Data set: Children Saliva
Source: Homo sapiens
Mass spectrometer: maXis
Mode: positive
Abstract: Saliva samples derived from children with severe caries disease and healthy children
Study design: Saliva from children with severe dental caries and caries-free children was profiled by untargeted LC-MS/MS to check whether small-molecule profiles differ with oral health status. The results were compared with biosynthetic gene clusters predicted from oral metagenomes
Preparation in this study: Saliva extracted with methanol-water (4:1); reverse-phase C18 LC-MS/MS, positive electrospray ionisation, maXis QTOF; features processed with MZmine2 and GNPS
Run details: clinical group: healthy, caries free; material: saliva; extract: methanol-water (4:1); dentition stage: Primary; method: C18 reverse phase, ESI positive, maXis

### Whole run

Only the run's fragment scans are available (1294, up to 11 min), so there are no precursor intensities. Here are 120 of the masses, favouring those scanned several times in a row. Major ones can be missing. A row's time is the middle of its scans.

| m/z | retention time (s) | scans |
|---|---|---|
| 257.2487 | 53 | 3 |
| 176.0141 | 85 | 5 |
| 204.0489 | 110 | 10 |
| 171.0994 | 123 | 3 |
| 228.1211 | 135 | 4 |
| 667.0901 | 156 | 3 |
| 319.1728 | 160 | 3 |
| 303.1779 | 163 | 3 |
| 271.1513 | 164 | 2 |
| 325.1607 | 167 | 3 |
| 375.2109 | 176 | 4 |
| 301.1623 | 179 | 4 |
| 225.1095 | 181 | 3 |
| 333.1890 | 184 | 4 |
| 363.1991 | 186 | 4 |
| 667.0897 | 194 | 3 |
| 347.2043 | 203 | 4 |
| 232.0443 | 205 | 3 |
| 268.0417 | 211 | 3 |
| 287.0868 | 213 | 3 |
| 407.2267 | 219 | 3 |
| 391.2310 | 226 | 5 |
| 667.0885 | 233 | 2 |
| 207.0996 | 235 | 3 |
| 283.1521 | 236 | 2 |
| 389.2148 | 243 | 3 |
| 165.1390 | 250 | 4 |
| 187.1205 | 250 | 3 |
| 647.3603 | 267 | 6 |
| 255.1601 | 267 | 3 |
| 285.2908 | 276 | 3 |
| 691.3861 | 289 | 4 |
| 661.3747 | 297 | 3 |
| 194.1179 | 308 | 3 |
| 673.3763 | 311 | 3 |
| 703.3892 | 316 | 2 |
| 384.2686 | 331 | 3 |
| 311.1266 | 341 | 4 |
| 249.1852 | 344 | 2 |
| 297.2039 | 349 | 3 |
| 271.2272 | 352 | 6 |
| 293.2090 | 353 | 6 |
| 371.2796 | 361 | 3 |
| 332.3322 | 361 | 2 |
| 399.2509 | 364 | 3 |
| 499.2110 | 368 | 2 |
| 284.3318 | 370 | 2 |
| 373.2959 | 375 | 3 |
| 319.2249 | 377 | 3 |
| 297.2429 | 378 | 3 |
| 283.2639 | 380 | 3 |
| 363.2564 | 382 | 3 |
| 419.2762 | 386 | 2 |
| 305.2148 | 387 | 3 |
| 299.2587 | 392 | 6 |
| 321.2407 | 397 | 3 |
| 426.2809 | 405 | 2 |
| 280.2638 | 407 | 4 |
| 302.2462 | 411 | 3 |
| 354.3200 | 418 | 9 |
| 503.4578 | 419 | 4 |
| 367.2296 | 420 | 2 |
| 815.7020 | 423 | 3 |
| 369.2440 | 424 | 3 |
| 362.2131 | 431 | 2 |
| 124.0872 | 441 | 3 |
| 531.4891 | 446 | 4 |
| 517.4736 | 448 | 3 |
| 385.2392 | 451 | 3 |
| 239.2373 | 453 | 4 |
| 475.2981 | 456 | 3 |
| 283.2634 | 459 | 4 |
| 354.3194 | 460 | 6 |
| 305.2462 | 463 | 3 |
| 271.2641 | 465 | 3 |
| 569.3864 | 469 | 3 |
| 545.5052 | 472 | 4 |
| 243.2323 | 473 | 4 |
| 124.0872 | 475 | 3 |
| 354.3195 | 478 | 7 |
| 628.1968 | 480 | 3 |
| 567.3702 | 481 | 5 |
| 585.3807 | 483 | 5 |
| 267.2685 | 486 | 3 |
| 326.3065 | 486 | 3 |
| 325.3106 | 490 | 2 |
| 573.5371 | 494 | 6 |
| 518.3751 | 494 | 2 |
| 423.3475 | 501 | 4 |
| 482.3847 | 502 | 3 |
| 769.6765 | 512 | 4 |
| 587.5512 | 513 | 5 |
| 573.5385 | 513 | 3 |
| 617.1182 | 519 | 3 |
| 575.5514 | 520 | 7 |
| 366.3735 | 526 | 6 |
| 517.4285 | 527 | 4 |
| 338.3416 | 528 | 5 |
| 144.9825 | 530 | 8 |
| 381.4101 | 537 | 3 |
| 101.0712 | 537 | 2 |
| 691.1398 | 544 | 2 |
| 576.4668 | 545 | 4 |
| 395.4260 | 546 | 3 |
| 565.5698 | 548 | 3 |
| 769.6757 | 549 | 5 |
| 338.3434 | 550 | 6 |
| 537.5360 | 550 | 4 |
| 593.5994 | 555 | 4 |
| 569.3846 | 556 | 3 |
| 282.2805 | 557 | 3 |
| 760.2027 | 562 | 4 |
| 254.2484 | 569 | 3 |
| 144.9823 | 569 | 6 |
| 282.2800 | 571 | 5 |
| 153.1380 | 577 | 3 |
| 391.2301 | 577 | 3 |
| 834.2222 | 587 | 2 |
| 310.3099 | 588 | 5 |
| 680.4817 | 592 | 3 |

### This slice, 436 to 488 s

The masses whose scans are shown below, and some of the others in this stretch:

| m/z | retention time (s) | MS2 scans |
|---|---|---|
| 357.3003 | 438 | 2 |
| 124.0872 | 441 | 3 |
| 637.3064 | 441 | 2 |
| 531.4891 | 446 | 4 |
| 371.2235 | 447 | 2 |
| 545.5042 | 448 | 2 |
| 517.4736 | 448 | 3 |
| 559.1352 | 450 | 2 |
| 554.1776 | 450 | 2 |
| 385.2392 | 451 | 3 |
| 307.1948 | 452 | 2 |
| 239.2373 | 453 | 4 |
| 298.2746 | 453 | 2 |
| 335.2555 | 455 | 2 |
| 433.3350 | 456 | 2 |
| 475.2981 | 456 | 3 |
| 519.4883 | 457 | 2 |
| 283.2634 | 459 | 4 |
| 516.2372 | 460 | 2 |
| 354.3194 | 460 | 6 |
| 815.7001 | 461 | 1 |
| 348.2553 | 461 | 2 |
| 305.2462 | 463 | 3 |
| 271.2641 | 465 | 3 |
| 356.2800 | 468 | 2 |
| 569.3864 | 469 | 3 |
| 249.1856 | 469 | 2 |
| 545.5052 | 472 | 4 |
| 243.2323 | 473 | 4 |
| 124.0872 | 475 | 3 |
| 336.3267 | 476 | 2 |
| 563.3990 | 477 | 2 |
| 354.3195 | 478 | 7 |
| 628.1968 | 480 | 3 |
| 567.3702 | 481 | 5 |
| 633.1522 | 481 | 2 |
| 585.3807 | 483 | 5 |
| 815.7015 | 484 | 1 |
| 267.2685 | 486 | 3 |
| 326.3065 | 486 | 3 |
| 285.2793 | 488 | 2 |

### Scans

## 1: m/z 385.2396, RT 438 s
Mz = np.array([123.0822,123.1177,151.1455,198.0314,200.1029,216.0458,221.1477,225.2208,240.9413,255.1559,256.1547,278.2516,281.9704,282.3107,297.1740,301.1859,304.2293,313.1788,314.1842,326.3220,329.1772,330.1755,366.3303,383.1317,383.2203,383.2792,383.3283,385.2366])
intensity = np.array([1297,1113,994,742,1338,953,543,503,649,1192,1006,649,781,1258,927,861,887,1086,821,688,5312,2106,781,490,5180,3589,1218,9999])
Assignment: Best ion formula, uncertain: C24H33O4+. This scan alone may not settle the call.

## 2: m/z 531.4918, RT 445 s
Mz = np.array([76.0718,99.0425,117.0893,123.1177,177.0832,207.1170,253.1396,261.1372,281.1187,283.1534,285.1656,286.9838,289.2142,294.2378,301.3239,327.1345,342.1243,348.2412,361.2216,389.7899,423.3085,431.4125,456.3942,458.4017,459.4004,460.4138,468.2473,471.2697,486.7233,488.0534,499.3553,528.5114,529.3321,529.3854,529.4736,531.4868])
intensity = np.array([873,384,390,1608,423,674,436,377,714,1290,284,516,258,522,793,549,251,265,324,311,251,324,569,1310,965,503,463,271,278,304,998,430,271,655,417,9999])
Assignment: Best ion formula, uncertain: C34H63N2O2+. This scan alone may not settle the call.

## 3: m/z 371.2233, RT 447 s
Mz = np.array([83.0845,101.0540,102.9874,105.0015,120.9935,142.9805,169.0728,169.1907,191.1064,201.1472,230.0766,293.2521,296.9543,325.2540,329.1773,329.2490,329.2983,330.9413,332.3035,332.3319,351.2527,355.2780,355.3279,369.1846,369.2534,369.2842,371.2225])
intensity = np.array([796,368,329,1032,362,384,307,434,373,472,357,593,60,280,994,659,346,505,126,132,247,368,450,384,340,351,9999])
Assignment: Best ion formula, uncertain: C23H31O4+. This scan alone may not settle the call.

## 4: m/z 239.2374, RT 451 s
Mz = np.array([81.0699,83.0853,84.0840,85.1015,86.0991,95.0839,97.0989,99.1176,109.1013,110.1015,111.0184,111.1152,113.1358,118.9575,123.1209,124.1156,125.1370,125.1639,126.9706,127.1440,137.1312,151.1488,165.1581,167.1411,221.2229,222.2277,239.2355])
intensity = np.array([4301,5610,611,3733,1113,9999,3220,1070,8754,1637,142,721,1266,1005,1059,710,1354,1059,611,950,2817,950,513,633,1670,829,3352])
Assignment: Ion formula C16H31O+; adduct and structure open. This scan alone may not settle the call.

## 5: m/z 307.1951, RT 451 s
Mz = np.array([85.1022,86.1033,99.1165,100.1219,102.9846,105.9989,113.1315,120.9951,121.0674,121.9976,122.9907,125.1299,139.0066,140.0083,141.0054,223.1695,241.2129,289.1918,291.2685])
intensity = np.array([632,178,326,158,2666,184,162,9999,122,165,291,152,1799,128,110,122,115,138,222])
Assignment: Likely formula C15H30O4S ([M+H]+, ion C15H31O4S+). Confidence 0.97. Class: Sulfonyls.
Annotated peaks: m/z 85.1022 C6H13+ | m/z 102.9846 C3H3O2S+ | m/z 120.9951 C3H5O3S+ | m/z 139.0066 C3H7O4S+

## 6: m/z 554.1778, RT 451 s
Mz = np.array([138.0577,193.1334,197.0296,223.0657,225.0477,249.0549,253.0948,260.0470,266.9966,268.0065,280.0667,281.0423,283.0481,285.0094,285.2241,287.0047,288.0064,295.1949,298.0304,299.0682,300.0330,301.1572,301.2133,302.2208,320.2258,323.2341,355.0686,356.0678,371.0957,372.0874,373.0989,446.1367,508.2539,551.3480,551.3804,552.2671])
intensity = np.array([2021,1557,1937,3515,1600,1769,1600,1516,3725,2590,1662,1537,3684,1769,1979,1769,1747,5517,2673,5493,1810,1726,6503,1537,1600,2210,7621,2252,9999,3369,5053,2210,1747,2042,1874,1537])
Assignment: Likely siloxane background ion. This scan alone may not settle the call. Confidence 0.93.

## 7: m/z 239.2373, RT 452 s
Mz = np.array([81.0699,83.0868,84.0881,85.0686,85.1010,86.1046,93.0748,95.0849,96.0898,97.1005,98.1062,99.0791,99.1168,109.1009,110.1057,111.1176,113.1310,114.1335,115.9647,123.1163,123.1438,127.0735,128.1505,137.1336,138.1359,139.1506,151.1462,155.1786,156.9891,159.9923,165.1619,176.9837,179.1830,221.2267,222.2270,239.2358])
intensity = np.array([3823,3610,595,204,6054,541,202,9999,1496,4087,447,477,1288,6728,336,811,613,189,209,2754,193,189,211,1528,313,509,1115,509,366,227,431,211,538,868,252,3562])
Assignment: Ion formula C16H31O+; adduct and structure open. Confidence 1.00. Class: Fatty Acyls.
Annotated peaks: m/z 81.0699 C6H9+ | m/z 85.1010 C6H13+ | m/z 95.0849 C7H11+ | m/z 97.1005 C7H13+ | m/z 99.1168 C7H15+ | m/z 109.1009 C8H13+ | m/z 111.1176 C8H15+ | m/z 123.1163 C9H15+ | m/z 155.1786 C11H23+ (loss of C5H8O) | m/z 221.2267 C16H29+ (loss of H2O) | m/z 239.2358 precursor

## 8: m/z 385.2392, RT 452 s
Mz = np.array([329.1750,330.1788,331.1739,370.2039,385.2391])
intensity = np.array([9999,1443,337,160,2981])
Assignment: Best ion formula, uncertain: C24H33O4+. This scan alone may not settle the call. Confidence 0.78.
Annotated peaks: m/z 329.1750 C20H25O4+ (loss of C4H8) | m/z 385.2391 precursor

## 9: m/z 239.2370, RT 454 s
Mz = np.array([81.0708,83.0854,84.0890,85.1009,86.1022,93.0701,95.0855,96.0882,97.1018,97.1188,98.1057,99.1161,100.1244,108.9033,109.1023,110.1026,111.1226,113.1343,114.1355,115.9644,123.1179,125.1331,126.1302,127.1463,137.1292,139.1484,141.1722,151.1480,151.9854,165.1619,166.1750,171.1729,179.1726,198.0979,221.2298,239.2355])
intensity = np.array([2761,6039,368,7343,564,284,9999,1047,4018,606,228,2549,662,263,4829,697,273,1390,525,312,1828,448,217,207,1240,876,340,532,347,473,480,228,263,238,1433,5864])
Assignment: Ion formula C16H31O+; adduct and structure open. Confidence 1.00. Class: Fatty Acyls.
Annotated peaks: m/z 81.0708 C6H9+ | m/z 83.0854 C6H11+ | m/z 85.1009 C6H13+ | m/z 95.0855 C7H11+ | m/z 97.1018 C7H13+ | m/z 99.1161 C7H15+ | m/z 125.1331 C9H17+ | m/z 139.1484 C10H19+ | m/z 151.1480 C11H19+ (loss of C5H12O) | m/z 239.2355 precursor

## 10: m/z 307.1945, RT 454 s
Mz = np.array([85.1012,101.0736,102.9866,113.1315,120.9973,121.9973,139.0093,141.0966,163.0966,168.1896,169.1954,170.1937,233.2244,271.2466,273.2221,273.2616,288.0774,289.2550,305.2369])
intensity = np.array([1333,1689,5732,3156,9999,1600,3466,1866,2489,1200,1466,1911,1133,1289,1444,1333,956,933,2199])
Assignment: Ion formula C15H31O4S+; adduct and structure open. This scan alone may not settle the call. Much of the strong signal is not assigned to this ion.

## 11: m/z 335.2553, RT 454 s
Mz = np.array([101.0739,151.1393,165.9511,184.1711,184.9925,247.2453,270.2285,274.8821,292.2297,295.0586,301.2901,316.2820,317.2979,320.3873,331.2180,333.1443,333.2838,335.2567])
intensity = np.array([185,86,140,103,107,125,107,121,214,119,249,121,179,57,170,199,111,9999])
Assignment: Best ion formula, uncertain: C19H36NaO3+. This ion alone may not settle the call.

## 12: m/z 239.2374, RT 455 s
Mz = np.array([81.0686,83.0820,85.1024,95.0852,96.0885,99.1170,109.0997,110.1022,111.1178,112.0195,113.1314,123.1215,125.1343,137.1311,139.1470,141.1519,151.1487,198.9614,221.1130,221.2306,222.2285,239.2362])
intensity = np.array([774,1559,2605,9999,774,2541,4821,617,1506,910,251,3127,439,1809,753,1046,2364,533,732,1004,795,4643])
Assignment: Likely formula C16H32O2 ([M+H-H2O]+, ion C16H31O+). Confidence 0.89. Class: Fatty Acyls. This scan alone may not settle the call.
Annotated peaks: m/z 95.0852 C7H11+ | m/z 99.1170 C7H15+ | m/z 111.1178 C8H15+ | m/z 139.1470 C10H19+ | m/z 151.1487 C11H19+ (loss of C5H12O) | m/z 239.2362 precursor

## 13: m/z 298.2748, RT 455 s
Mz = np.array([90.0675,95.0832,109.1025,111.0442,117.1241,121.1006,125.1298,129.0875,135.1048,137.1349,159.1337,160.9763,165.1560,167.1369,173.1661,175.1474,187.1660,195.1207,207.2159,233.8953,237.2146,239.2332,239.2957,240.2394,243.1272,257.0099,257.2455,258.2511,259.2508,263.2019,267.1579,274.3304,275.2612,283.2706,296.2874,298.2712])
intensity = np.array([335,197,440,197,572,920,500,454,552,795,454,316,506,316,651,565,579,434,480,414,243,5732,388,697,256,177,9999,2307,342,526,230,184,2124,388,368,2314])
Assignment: Ion formula C18H36NO2+; adduct and structure open. This scan alone may not settle the call.

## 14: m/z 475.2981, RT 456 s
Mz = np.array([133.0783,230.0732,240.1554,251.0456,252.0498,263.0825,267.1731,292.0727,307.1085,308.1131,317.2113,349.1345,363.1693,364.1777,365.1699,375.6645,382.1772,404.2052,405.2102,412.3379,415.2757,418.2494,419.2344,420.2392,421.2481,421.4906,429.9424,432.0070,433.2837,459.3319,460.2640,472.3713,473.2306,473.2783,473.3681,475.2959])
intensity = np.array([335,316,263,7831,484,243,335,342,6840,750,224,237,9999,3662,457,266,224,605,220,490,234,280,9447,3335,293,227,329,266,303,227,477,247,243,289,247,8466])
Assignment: Likely formula C28H43O4P ([M+H]+, ion C28H44O4P+). Confidence 0.94. Class: Organic phosphoric acids and derivatives.
Annotated peaks: m/z 251.0456 C12H12O4P+ | m/z 307.1085 C16H20O4P+ | m/z 363.1693 C20H28O4P+ | m/z 364.1777 C20H29O4P+• | m/z 419.2344 C24H36O4P+ (loss of C4H8) | m/z 475.2959 precursor
Structure candidates for C28H43O4P [M+H]+, most likely first: bis(2,4-ditert-butylphenyl) hydrogen phosphate, CC(C)(C)c1ccc(OP(=O)(O)Oc2ccc(C(C)(C)C)cc2C(C)(C)C)c(C(C)(C)C)c1 (0.47) | something else (0.53)

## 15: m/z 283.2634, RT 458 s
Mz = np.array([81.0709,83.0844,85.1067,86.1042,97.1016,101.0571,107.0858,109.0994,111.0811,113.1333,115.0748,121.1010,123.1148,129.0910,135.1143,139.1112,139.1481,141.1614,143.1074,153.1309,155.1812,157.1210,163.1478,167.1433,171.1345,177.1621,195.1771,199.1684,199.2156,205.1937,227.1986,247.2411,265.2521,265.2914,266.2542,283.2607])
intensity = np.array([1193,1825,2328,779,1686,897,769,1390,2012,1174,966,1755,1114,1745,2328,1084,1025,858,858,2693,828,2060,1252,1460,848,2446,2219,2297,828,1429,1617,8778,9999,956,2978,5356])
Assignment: Ion formula C18H35O2+; adduct and structure open. Confidence 1.00. Class: Fatty Acyls.
Annotated peaks: m/z 81.0709 C6H9+ | m/z 83.0844 C6H11+ | m/z 97.1016 C7H13+ | m/z 107.0858 C8H11+ | m/z 111.0811 C7H11O+ | m/z 113.1333 C8H17+ | m/z 115.0748 C6H11O2+ | m/z 121.1010 C9H13+ | m/z 129.0910 C7H13O2+ | m/z 139.1112 C9H15O+ | m/z 139.1481 C10H19+ | m/z 143.1074 C8H15O2+ | m/z 167.1433 C11H19O+ | m/z 199.1684 C12H23O2+ (loss of C6H12) | m/z 205.1937 C15H25+ | m/z 247.2411 C18H31+ (loss of 2 H2O) | m/z 265.2521 C18H33O+ (loss of H2O) | m/z 283.2607 precursor

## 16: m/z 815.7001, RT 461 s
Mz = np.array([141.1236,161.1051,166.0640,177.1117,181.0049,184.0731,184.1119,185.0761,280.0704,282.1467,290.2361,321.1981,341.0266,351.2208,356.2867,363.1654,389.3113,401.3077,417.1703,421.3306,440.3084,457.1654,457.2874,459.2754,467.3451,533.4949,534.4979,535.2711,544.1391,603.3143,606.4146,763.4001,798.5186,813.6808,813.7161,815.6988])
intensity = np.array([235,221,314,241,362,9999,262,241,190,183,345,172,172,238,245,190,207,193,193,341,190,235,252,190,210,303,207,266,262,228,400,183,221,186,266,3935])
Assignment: Fragments are those of a sphingomyelin. Mass fits SM 42:1;O2, C47H95N2O6P, as [M+H]+.
Annotated peaks: m/z 184.0731 C5H15NO4P+ | m/z 815.6988 precursor

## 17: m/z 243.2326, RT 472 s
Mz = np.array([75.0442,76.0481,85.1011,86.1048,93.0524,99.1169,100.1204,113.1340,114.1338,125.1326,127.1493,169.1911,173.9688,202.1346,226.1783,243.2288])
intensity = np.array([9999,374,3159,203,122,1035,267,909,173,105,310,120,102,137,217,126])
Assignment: Ion formula C15H31O2+; adduct and structure open. Confidence 1.00.
Annotated peaks: m/z 75.0442 C3H7O2+ | m/z 85.1011 C6H13+ | m/z 99.1169 C7H15+ | m/z 243.2288 precursor
Structure candidates for C15H30O2 [M+H]+, most likely first: Dodecyl propionate, CCCCCCCCCCCCOC(=O)CC (0.29) | something else (0.71)

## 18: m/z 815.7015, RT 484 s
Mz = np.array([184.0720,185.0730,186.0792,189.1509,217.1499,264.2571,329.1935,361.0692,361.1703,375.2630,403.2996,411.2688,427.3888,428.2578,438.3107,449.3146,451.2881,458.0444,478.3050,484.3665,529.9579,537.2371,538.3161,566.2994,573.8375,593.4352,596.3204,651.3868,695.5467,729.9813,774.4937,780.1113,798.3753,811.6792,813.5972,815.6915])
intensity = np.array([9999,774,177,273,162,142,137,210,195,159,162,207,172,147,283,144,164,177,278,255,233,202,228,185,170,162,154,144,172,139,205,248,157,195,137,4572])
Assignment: sphingomyelin; SM 42:1;O2; C47H95N2O6P; [M+H]+.
Annotated peaks: m/z 184.0720 C5H15NO4P+ | m/z 815.6915 precursor

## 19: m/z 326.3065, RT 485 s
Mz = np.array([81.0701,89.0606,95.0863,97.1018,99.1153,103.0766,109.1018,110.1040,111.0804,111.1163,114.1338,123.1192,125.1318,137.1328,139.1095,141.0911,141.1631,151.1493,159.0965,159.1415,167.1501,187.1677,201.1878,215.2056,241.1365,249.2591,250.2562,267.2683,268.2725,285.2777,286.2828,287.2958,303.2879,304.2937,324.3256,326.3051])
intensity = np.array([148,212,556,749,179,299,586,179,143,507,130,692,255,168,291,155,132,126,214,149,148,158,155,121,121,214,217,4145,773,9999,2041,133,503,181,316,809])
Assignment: Ion formula C20H40NO2+; adduct and structure open. Confidence 0.95.
Annotated peaks: m/z 95.0863 C7H11+ | m/z 97.1018 C7H13+ | m/z 109.1018 C8H13+ | m/z 111.1163 C8H15+ | m/z 267.2683 C18H35O+ (loss of C2H5NO) | m/z 285.2777 C18H37O2+ (loss of C2H3N) | m/z 326.3051 precursor

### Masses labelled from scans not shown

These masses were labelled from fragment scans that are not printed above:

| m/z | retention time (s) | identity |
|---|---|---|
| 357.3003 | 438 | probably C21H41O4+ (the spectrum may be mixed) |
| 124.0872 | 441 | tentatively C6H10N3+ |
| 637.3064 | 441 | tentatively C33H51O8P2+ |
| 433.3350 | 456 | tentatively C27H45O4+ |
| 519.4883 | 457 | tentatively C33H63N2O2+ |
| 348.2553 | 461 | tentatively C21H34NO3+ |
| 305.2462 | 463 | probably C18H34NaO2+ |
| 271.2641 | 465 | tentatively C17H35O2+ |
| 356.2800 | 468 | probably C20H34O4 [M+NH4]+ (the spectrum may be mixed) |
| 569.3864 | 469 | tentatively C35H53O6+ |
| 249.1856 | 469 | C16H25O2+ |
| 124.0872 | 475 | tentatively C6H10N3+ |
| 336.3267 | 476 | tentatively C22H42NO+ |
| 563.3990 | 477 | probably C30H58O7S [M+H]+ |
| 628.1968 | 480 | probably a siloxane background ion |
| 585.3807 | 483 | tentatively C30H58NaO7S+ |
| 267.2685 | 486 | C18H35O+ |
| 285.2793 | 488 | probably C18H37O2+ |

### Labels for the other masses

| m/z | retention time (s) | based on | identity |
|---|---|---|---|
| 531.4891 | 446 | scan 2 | tentatively C34H63N2O2+ |
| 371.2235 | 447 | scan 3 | tentatively C23H31O4+ |
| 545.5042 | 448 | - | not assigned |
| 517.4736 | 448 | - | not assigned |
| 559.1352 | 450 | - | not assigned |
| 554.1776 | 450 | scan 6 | probably a siloxane background ion |
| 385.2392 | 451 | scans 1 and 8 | tentatively C24H33O4+ |
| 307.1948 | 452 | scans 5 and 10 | probably C15H30O4S [M+H]+ |
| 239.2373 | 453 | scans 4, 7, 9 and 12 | probably C16H32O2 [M+H-H2O]+ |
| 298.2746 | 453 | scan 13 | probably C18H36NO2+ |
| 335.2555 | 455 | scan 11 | tentatively C19H36NaO3+ |
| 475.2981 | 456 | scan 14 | probably C28H43O4P [M+H]+ |
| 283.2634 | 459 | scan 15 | C18H35O2+ |
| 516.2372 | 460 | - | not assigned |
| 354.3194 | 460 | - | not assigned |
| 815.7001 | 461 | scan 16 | SM 42:1;O2, C47H95N2O6P [M+H]+ |
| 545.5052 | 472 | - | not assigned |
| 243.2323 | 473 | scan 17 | C15H31O2+ |
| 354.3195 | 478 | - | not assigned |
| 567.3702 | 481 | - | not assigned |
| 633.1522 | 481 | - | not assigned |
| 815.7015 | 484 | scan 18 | SM 42:1;O2, C47H95N2O6P [M+H]+ |
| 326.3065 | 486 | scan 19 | C20H40NO2+ |